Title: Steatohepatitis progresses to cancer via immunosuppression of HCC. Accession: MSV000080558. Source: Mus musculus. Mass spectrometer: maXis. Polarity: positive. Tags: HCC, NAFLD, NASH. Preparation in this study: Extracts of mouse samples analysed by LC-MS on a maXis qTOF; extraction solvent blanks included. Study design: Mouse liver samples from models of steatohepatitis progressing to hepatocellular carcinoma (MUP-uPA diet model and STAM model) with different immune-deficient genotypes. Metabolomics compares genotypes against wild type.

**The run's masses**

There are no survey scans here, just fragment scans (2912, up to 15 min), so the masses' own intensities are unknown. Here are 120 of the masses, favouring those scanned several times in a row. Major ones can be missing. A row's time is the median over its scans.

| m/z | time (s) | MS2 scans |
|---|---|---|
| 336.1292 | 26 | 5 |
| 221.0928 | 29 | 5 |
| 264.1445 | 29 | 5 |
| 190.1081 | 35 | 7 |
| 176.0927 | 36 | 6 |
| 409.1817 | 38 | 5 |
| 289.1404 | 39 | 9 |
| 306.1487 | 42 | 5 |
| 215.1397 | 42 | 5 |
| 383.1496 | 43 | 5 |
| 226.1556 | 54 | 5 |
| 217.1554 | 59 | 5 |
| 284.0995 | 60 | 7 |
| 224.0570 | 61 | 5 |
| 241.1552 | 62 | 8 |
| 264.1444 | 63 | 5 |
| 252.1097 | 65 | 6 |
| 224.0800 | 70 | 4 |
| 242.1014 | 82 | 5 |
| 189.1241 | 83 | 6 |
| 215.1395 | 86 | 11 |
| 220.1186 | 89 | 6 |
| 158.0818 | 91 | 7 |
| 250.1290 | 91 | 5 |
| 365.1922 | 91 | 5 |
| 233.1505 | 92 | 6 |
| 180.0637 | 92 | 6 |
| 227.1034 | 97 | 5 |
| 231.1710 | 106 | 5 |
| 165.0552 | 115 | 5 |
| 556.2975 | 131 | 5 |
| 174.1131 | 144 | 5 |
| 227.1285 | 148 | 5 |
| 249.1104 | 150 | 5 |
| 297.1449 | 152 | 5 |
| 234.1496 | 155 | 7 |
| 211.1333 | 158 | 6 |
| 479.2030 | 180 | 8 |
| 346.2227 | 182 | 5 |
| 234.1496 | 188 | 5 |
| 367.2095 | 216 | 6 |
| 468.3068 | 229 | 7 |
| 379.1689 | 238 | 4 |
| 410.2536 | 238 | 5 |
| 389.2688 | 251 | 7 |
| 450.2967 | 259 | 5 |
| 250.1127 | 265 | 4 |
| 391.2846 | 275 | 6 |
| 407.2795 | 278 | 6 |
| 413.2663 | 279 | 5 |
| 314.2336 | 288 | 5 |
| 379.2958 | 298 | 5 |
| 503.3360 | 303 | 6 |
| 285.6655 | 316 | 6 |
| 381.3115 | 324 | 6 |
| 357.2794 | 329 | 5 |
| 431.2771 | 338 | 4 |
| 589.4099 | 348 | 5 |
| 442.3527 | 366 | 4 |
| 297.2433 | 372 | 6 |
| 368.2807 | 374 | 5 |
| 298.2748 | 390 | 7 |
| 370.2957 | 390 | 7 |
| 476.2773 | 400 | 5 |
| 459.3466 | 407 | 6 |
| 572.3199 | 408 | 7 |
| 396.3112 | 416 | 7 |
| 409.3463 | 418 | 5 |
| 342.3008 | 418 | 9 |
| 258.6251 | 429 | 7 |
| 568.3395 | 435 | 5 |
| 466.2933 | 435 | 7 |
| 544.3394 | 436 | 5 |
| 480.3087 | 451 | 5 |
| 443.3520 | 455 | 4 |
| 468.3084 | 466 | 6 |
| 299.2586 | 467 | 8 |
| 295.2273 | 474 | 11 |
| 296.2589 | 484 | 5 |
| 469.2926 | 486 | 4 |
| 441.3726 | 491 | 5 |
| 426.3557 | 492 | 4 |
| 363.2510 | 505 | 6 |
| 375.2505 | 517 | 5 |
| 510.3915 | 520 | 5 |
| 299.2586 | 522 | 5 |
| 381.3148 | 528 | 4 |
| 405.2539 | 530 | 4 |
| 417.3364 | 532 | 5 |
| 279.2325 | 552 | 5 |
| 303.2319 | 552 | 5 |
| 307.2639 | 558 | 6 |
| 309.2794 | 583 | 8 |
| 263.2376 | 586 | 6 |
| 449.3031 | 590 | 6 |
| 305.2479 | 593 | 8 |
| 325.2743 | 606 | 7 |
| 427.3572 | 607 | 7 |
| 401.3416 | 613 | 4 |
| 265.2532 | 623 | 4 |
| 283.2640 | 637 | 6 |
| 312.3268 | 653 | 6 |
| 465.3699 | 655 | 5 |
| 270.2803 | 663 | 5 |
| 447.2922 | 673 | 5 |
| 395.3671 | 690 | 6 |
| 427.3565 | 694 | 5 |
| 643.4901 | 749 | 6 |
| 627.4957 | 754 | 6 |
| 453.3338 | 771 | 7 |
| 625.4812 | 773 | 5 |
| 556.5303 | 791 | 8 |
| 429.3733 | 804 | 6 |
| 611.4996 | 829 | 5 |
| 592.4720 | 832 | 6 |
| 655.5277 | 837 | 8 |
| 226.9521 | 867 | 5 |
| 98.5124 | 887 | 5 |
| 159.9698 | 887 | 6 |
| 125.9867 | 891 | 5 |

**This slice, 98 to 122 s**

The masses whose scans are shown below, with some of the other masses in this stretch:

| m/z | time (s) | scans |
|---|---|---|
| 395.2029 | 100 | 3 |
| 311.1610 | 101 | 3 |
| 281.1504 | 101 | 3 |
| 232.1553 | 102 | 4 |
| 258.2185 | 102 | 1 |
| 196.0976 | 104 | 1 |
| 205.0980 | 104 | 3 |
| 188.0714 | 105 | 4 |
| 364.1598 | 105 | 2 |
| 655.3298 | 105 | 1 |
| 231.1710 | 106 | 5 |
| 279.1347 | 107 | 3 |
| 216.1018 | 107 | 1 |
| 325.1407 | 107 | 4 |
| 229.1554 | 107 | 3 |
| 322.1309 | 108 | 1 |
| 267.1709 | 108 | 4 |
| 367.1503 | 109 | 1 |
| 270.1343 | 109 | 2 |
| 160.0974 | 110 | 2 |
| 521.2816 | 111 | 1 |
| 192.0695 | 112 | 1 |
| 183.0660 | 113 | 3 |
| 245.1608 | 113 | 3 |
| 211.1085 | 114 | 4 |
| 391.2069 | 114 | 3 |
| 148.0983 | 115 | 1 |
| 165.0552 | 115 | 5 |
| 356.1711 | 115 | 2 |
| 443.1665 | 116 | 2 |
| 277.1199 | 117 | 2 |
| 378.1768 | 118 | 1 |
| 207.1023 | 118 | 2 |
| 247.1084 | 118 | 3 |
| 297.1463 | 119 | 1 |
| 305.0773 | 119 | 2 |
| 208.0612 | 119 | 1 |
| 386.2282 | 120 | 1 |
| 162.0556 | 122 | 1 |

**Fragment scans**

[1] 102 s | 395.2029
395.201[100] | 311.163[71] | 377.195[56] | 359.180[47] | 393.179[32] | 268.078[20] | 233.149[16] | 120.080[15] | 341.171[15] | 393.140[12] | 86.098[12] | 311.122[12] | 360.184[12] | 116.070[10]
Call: Neutral losses: 3 H2O to 341.171, C6H10O5 to 233.149. Small ions: 116.070 C5H10NO2+. Candidate ion formulas, none certain: C16H31N2O9+ 0.40.

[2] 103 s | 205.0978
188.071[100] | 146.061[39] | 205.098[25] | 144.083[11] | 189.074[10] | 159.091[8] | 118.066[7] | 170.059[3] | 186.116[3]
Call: Level 2: Tryptophan | C11H12N2O2 | [M+H]+ | NC(Cc1c[nH]c2ccccc12)C(=O)O The spectrum does not separate it from O=C(O)CNCc1c[nH]c2ccccc12. Class: Organoheterocyclic compounds / Indoles and derivatives.
Fragment ions:
  118.066 C8H8N+ (loss of C3H5NO2)
  146.061 C9H8NO+ (loss of C2H5NO)
  159.091 C10H11N2+ (loss of CH2O2)
  170.059 C11H8NO+ (loss of H2O + NH3)
  188.071 C11H10NO2+ (loss of NH3)
  205.098 C11H13N2O2+ precursor

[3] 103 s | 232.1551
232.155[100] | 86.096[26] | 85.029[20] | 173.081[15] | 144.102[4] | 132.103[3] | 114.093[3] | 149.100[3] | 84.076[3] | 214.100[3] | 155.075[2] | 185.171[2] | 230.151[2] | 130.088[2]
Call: Lipid: CAR 4:0 (C11H21NO4, [M+H]+).
Fragment ions:
  85.029 C4H5O2+
  86.096 C5H12N+
  132.103 C6H14NO2+
  144.102 C7H14NO2+ (loss of C4H8O2)
  173.081 C8H13O4+ (loss of C3H9N)
  232.155 C11H22NO4+ precursor

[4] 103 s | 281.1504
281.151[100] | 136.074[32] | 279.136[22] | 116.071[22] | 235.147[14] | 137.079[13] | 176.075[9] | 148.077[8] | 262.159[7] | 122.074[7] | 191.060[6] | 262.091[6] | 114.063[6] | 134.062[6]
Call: Composition C14H21N2O4+; not identified further. A better scan would help confirm this.

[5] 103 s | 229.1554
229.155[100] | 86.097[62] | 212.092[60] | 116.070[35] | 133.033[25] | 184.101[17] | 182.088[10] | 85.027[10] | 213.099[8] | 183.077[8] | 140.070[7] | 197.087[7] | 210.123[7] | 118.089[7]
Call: Composition C11H21N2O3+; not identified further. A better scan would help confirm this.

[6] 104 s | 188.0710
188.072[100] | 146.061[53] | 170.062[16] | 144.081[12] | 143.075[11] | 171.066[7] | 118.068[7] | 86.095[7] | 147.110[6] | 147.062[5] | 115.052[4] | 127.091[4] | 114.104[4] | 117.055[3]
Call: Elutes with scan 2, and the two masses fit one molecule, C11H12N2O2, as [M+H]+ there and [M+H-NH3]+ here. The ion is then C11H10NO2+.
Fragment ions:
  144.081 C10H10N+ (loss of CO2)
  146.061 C9H8NO+ (loss of C2H2O)
  170.062 C11H8NO+ (loss of H2O)
  188.072 C11H10NO2+ precursor

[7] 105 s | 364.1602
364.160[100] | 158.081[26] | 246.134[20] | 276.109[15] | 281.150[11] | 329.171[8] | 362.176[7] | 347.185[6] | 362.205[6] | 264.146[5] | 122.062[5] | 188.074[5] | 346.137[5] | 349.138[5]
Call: No annotation.

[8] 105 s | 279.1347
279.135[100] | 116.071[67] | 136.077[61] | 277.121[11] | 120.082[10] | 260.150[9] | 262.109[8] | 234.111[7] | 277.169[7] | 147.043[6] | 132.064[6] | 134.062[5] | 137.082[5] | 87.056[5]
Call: C14H18N2O4, [M+H]+: tyrosyl-proline or an isomer (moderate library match). NC(Cc1ccc(O)cc1)C(=O)N1CCCC1C(=O)O. Compound class: Organic acids and derivatives / Carboxylic acids and derivatives.
Fragment ions:
  116.071 C5H10NO2+
  120.082 C8H10N+
  136.077 C8H10NO+
  147.043 C9H7O2+
  262.109 C14H16NO4+ (loss of NH3)
  279.135 C14H19N2O4+ precursor

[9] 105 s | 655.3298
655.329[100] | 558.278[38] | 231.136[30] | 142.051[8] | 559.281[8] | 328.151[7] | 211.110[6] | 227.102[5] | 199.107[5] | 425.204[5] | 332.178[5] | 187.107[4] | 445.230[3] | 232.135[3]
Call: Ion C29H47N6O11+, likely [M+H]+ of C29H46N6O11; structure open. Likely class: Carboxylic acids and derivatives.
Ranked candidates for C29H46N6O11 [M+H]+:
  CC(C)C(NC(=O)C1CC(O)CN1C(=O)C(NC(=O)C1CC(O)CN1C(=O)C1CC(O)CN1C(=O)C1CCCN1)C(C)O)C(=O)O (in silico), p=16%
  other, p=84%
Fragment ions:
  142.051 C6H8NO3+
  187.107 C8H15N2O3+
  199.107 C9H15N2O3+
  211.110 C10H15N2O3+
  227.102 C10H15N2O4+
  232.135 C14H18NO2+
  328.151 C14H22N3O6+
  445.230 C19H33N4O8+
  558.278 C24H40N5O10+ (loss of C5H7NO)
  655.329 C29H47N6O11+ precursor

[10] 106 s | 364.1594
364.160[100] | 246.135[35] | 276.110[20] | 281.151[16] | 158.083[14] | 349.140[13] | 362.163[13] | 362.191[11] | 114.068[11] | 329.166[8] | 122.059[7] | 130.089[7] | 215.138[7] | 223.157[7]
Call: Not annotated.

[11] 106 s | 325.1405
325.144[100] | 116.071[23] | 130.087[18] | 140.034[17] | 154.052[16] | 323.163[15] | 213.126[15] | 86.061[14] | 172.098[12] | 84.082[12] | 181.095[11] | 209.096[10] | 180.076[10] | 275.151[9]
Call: Small ions: 140.034 C6H6NO3+, 130.087 C6H12NO2+, 116.071 C5H10NO2+, 86.061 C4H8NO+, 84.082 C5H10N+.

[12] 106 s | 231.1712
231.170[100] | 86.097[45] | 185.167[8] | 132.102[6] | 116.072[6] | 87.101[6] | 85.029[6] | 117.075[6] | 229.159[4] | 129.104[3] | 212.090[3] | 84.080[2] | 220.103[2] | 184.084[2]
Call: Ion C11H23N2O3+, likely [M+H]+ of C11H22N2O3; structure open. Likely class: Carboxylic acids and derivatives. A better scan would help confirm this.
Fragment ions:
  84.080 C5H10N+
  85.029 C4H5O2+
  86.097 C5H12N+
  116.072 C5H10NO2+
  129.104 C6H13N2O+
  132.102 C6H14NO2+ (loss of C5H9NO)
  231.170 C11H23N2O3+ precursor

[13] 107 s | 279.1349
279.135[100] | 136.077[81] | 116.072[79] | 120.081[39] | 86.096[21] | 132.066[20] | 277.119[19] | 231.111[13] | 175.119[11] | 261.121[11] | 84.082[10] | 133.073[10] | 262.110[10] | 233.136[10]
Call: Tentatively tyrosyl-proline, NC(Cc1ccc(O)cc1)C(=O)N1CCCC1C(=O)O or a related isomer (C14H18N2O4, [M+H]+). Likely class: Carboxylic acids and derivatives.
Fragment ions:
  84.082 C5H10N+
  86.096 C5H12N+
  116.072 C5H10NO2+
  120.081 C8H10N+
  132.066 C5H10NO3+
  136.077 C8H10NO+
  231.111 C13H15N2O2+ (loss of CH4O2)
  279.135 C14H19N2O4+ precursor

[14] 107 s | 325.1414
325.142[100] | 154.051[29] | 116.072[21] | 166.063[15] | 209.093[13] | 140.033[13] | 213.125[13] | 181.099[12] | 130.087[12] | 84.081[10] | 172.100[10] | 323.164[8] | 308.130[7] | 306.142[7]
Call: Small ions: 130.087 C6H12NO2+, 116.072 C5H10NO2+, 84.081 C5H10N+.

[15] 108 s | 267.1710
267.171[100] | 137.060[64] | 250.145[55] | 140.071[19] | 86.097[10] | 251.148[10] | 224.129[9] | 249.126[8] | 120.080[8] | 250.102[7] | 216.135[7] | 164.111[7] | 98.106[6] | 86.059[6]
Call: Ion C14H23N2O3+, likely [M+H]+ of C14H22N2O3; structure open.
Ranked candidates for C14H22N2O3 [M+H]+:
  COc1cc(CCC(=O)NCCCCN)ccc1O, p=11%
  other, p=89%
Fragment ions:
  86.059 C4H8NO+
  86.097 C5H12N+
  120.080 C8H10N+
  137.060 C8H9O2+
  140.071 C7H10NO2+
  224.129 C12H18NO3+ (loss of C2H5N)
  250.145 C14H20NO3+ (loss of NH3)
  267.171 C14H23N2O3+ precursor

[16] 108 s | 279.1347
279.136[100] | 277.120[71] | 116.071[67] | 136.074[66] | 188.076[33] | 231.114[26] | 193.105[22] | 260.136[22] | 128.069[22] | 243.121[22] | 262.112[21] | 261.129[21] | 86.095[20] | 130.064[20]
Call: Composition C14H19N2O4+; not identified further. A better scan would help confirm this.

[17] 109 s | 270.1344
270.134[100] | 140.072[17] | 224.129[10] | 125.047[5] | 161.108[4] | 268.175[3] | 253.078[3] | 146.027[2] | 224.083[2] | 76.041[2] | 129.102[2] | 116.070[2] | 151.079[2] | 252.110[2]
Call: Best ion formula, uncertain: C13H20NO5+. A better scan would help confirm this.

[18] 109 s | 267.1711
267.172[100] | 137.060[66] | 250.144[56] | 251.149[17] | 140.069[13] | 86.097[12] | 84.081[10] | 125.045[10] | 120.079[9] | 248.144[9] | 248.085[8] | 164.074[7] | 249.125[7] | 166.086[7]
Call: Ion C14H23N2O3+, likely [M+H]+ of C14H22N2O3; structure open.
Ranked candidates:
  COc1cc(CCC(=O)NCCCCN)ccc1O as [M+H]+, p=7%
  CCCC=CC(=O)NCCc1ccc(O)c(O)c1 as [M+NH4]+ (in silico), p=4%
  other, p=89%
Fragment ions:
  84.081 C5H10N+
  86.097 C5H12N+
  137.060 C8H9O2+
  166.086 C9H12NO2+
  250.144 C14H20NO3+ (loss of NH3)
  267.172 C14H23N2O3+ precursor

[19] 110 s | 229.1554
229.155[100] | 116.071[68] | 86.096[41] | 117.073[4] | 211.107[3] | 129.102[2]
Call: Tentatively H-Ile-Pro-OH, CCC(C)C(N)C(=O)N1CCCC1C(=O)O or a related isomer (C11H20N2O3, [M+H]+). Likely class: Carboxylic acids and derivatives.
Ranked candidates for C11H20N2O3 [M+H]+:
  H-Ile-Pro-OH, CCC(C)C(N)C(=O)N1CCCC1C(=O)O, p=18%
  Leucylproline, CC(C)CC(N)C(=O)N1CCCC1C(=O)O, p=14%
  other, p=68%
Fragment ions:
  86.096 C5H12N+
  116.071 C5H10NO2+
  229.155 C11H21N2O3+ precursor

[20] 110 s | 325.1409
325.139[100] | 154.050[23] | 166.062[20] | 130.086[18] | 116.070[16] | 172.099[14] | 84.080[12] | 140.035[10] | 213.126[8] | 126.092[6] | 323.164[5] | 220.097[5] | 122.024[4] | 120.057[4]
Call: Best ion formula, uncertain: C15H21N2O6+. This spectrum alone may not be enough to confirm it.
Ranked candidates for C15H20N2O6 [M+H]+:
  Quinoxalinedione + 2Methyl +, Cc1cc2[nH]c(=O)c(=O)n(CC(O)C(O)C(O)CO)c2cc1C, p=46%
  Cc1cc2[nH]c(=O)c(=O)[nH]c2c(CC(O)C(O)C(O)CO)c1C, p=3%
  other, p=51%
Fragment ions:
  84.080 C5H10N+
  116.070 C5H10NO2+
  120.057 C8H8O+•
  122.024 C6H4NO2+
  126.092 C7H12NO+
  130.086 C6H12NO2+
  140.035 C6H6NO3+
  154.050 C7H8NO3+
  166.062 C9H10O3+•
  172.099 C11H12N2+•
  220.097 C12H14NO3+
  325.139 C15H21N2O6+ precursor

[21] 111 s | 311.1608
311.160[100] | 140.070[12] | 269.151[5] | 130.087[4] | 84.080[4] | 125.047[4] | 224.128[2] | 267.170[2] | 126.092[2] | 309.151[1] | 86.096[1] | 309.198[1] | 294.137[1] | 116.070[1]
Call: Ion C15H23N2O5+, likely [M+H]+ of C15H22N2O5; structure open. Likely class: Carboxylic acids and derivatives.
Ranked candidates for C15H22N2O5 [M+H]+:
  COc1cn(CCCCC(NC(C)=O)C(=O)O)c(C)cc1=O (in silico), p=7%
  CCc1c(O)c(=O)ccn1CCCCC(NC(C)=O)C(=O)O (in silico), p=3%
  other, p=90%
Fragment ions:
  84.080 C5H10N+
  86.096 C5H12N+
  116.070 C5H10NO2+
  125.047 C6H7NO2+•
  126.092 C7H12NO+
  130.087 C6H12NO2+
  140.070 C7H10NO2+
  224.128 C12H18NO3+ (loss of C3H5NO2)
  267.170 C14H23N2O3+ (loss of CO2)
  269.151 C13H21N2O4+ (loss of C2H2O)
  311.160 C15H23N2O5+ precursor

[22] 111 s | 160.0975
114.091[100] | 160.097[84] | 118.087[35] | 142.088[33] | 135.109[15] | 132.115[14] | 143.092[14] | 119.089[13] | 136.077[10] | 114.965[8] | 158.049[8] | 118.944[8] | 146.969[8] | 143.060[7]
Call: Ion C7H14NO3+, likely [M+H]+ of C7H13NO3; structure open.
Fragment ions:
  114.091 C6H12NO+ (loss of CH2O2)
  118.087 C5H12NO2+ (loss of C2H2O)
  160.097 C7H14NO3+ precursor

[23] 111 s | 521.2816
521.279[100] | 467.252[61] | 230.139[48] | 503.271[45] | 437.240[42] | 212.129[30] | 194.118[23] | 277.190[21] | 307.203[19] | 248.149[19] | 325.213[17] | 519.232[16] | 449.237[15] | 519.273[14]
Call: Ion C22H41N4O10+, likely [M+H]+ of C22H40N4O10; structure open. Likely class: Carboxylic acids and derivatives.
Fragment ions:
  194.118 C11H16NO2+
  212.129 C11H18NO3+
  230.139 C11H20NO4+
  248.149 C11H22NO5+
  277.190 C16H25N2O2+
  307.203 C17H27N2O3+
  325.213 C17H29N2O4+
  467.252 C22H35N4O7+ (loss of 3 H2O)
  503.271 C22H39N4O9+ (loss of H2O)
  521.279 C22H41N4O10+ precursor

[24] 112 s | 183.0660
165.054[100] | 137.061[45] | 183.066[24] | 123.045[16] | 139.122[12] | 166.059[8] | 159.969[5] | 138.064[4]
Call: [M+H]+ of C9H10O4; best candidate, uncertain: 3,5-Dihydroxyphenylpropionoic acid, O=C(O)CCc1cc(O)cc(O)c1.
Ranked candidates for C9H10O4 [M+H]+:
  3,5-Dihydroxyphenylpropionoic acid, O=C(O)CCc1cc(O)cc(O)c1, p=60%
  other, p=40%
Fragment ions:
  123.045 C7H7O2+ (loss of C2H4O2)
  137.061 C8H9O2+ (loss of CH2O2)
  165.054 C9H9O3+ (loss of H2O)
  183.066 C9H11O4+ precursor

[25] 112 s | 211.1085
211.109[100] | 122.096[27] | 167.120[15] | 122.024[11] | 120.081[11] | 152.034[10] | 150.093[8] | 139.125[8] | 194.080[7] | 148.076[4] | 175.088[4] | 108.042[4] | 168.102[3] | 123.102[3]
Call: Composition C10H15N2O3+; not identified further.
Fragment ions:
  120.081 C8H10N+ (loss of C2H5NO3)
  122.024 C6H4NO2+ (loss of C4H11NO)
  122.096 C8H12N+ (loss of C2H3NO3)
  148.076 C9H10NO+ (loss of CH5NO2)
  152.034 C7H6NO3+ (loss of C3H9N)
  168.102 C9H14NO2+ (loss of HNCO)
  194.080 C10H12NO3+ (loss of NH3)
  211.109 C10H15N2O3+ precursor

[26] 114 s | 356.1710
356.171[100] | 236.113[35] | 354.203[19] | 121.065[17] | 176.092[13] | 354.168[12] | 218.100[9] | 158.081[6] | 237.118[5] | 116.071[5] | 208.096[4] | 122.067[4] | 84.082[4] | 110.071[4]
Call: Small ions: 116.071 C5H10NO2+, 84.082 C5H10N+.

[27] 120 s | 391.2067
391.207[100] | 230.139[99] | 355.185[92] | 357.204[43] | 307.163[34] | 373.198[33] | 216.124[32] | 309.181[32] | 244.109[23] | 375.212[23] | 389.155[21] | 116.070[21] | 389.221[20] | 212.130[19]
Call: Ion C17H31N2O8+, likely [M+H]+ of C17H30N2O8; structure open. Likely class: Carboxylic acids and derivatives.
Fragment ions:
  116.070 C5H10NO2+
  212.130 C14H16N2+•
  216.124 C10H18NO4+
  230.139 C11H20NO4+
  244.109 C15H16O3+•
  309.181 C16H25N2O4+
  355.185 C17H27N2O6+ (loss of 2 H2O)
  373.198 C17H29N2O7+ (loss of H2O)
  391.207 C17H31N2O8+ precursor

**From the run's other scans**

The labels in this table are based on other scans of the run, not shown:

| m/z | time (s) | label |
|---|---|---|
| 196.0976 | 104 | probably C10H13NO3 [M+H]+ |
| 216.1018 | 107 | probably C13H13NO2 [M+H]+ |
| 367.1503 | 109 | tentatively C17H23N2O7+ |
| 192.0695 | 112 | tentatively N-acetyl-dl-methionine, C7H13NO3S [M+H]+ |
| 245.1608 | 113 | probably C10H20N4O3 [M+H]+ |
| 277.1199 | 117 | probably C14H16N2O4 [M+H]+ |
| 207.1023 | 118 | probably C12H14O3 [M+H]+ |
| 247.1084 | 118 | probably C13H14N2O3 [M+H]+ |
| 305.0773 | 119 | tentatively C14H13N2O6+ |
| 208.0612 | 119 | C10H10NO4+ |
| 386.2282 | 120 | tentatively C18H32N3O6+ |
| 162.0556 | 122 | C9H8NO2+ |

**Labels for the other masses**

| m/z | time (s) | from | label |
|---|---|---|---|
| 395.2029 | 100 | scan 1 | unlabelled |
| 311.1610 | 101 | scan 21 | probably C15H22N2O5 [M+H]+ |
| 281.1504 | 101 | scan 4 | probably C14H21N2O4+ |
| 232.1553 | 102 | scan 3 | CAR 4:0, C11H21NO4 [M+H]+ |
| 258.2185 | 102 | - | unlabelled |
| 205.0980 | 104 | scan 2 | putatively Tryptophan or an isomer, C11H12N2O2 [M+H]+ |
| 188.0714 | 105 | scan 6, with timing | probably [M+H-NH3]+ of the molecule that gives 205.0980 (putatively Tryptophan or an isomer) |
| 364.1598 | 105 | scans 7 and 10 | unlabelled |
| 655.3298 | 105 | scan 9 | probably C29H46N6O11 [M+H]+ |
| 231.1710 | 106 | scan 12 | probably C11H22N2O3 [M+H]+ |
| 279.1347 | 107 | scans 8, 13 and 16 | tentatively tyrosyl-proline or an isomer, C14H18N2O4 [M+H]+ |
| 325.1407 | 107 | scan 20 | tentatively C15H21N2O6+ |
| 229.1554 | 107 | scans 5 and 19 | tentatively H-Ile-Pro-OH or an isomer, C11H20N2O3 [M+H]+ |
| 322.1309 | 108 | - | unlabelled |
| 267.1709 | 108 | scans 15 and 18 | probably C14H22N2O3 [M+H]+ |
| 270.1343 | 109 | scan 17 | tentatively C13H20NO5+ |
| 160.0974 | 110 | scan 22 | probably C7H13NO3 [M+H]+ |
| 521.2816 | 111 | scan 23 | probably C22H40N4O10 [M+H]+ |
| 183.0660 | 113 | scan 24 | tentatively 3,5-Dihydroxyphenylpropionoic acid, C9H10O4 [M+H]+ |
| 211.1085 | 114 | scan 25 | C10H15N2O3+ |
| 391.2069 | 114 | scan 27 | probably C17H30N2O8 [M+H]+ |
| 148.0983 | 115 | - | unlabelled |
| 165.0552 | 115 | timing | probably [M+H-H2O]+ of the molecule that gives 183.0660 (tentatively 3,5-Dihydroxyphenylpropionoic acid) |
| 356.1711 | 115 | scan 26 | unlabelled |
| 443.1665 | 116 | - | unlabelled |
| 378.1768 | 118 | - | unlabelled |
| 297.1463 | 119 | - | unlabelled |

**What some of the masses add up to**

- At 104 s, 2 masses probably come from one molecule, putatively Tryptophan or an isomer (C11H12N2O2): 205.0980 [M+H]+ and 188.0714 [M+H-NH3]+.
- At 113 s, 2 masses probably come from one molecule, tentatively 3,5-Dihydroxyphenylpropionoic acid (C9H10O4): 183.0660 [M+H]+ and 165.0552 [M+H-H2O]+.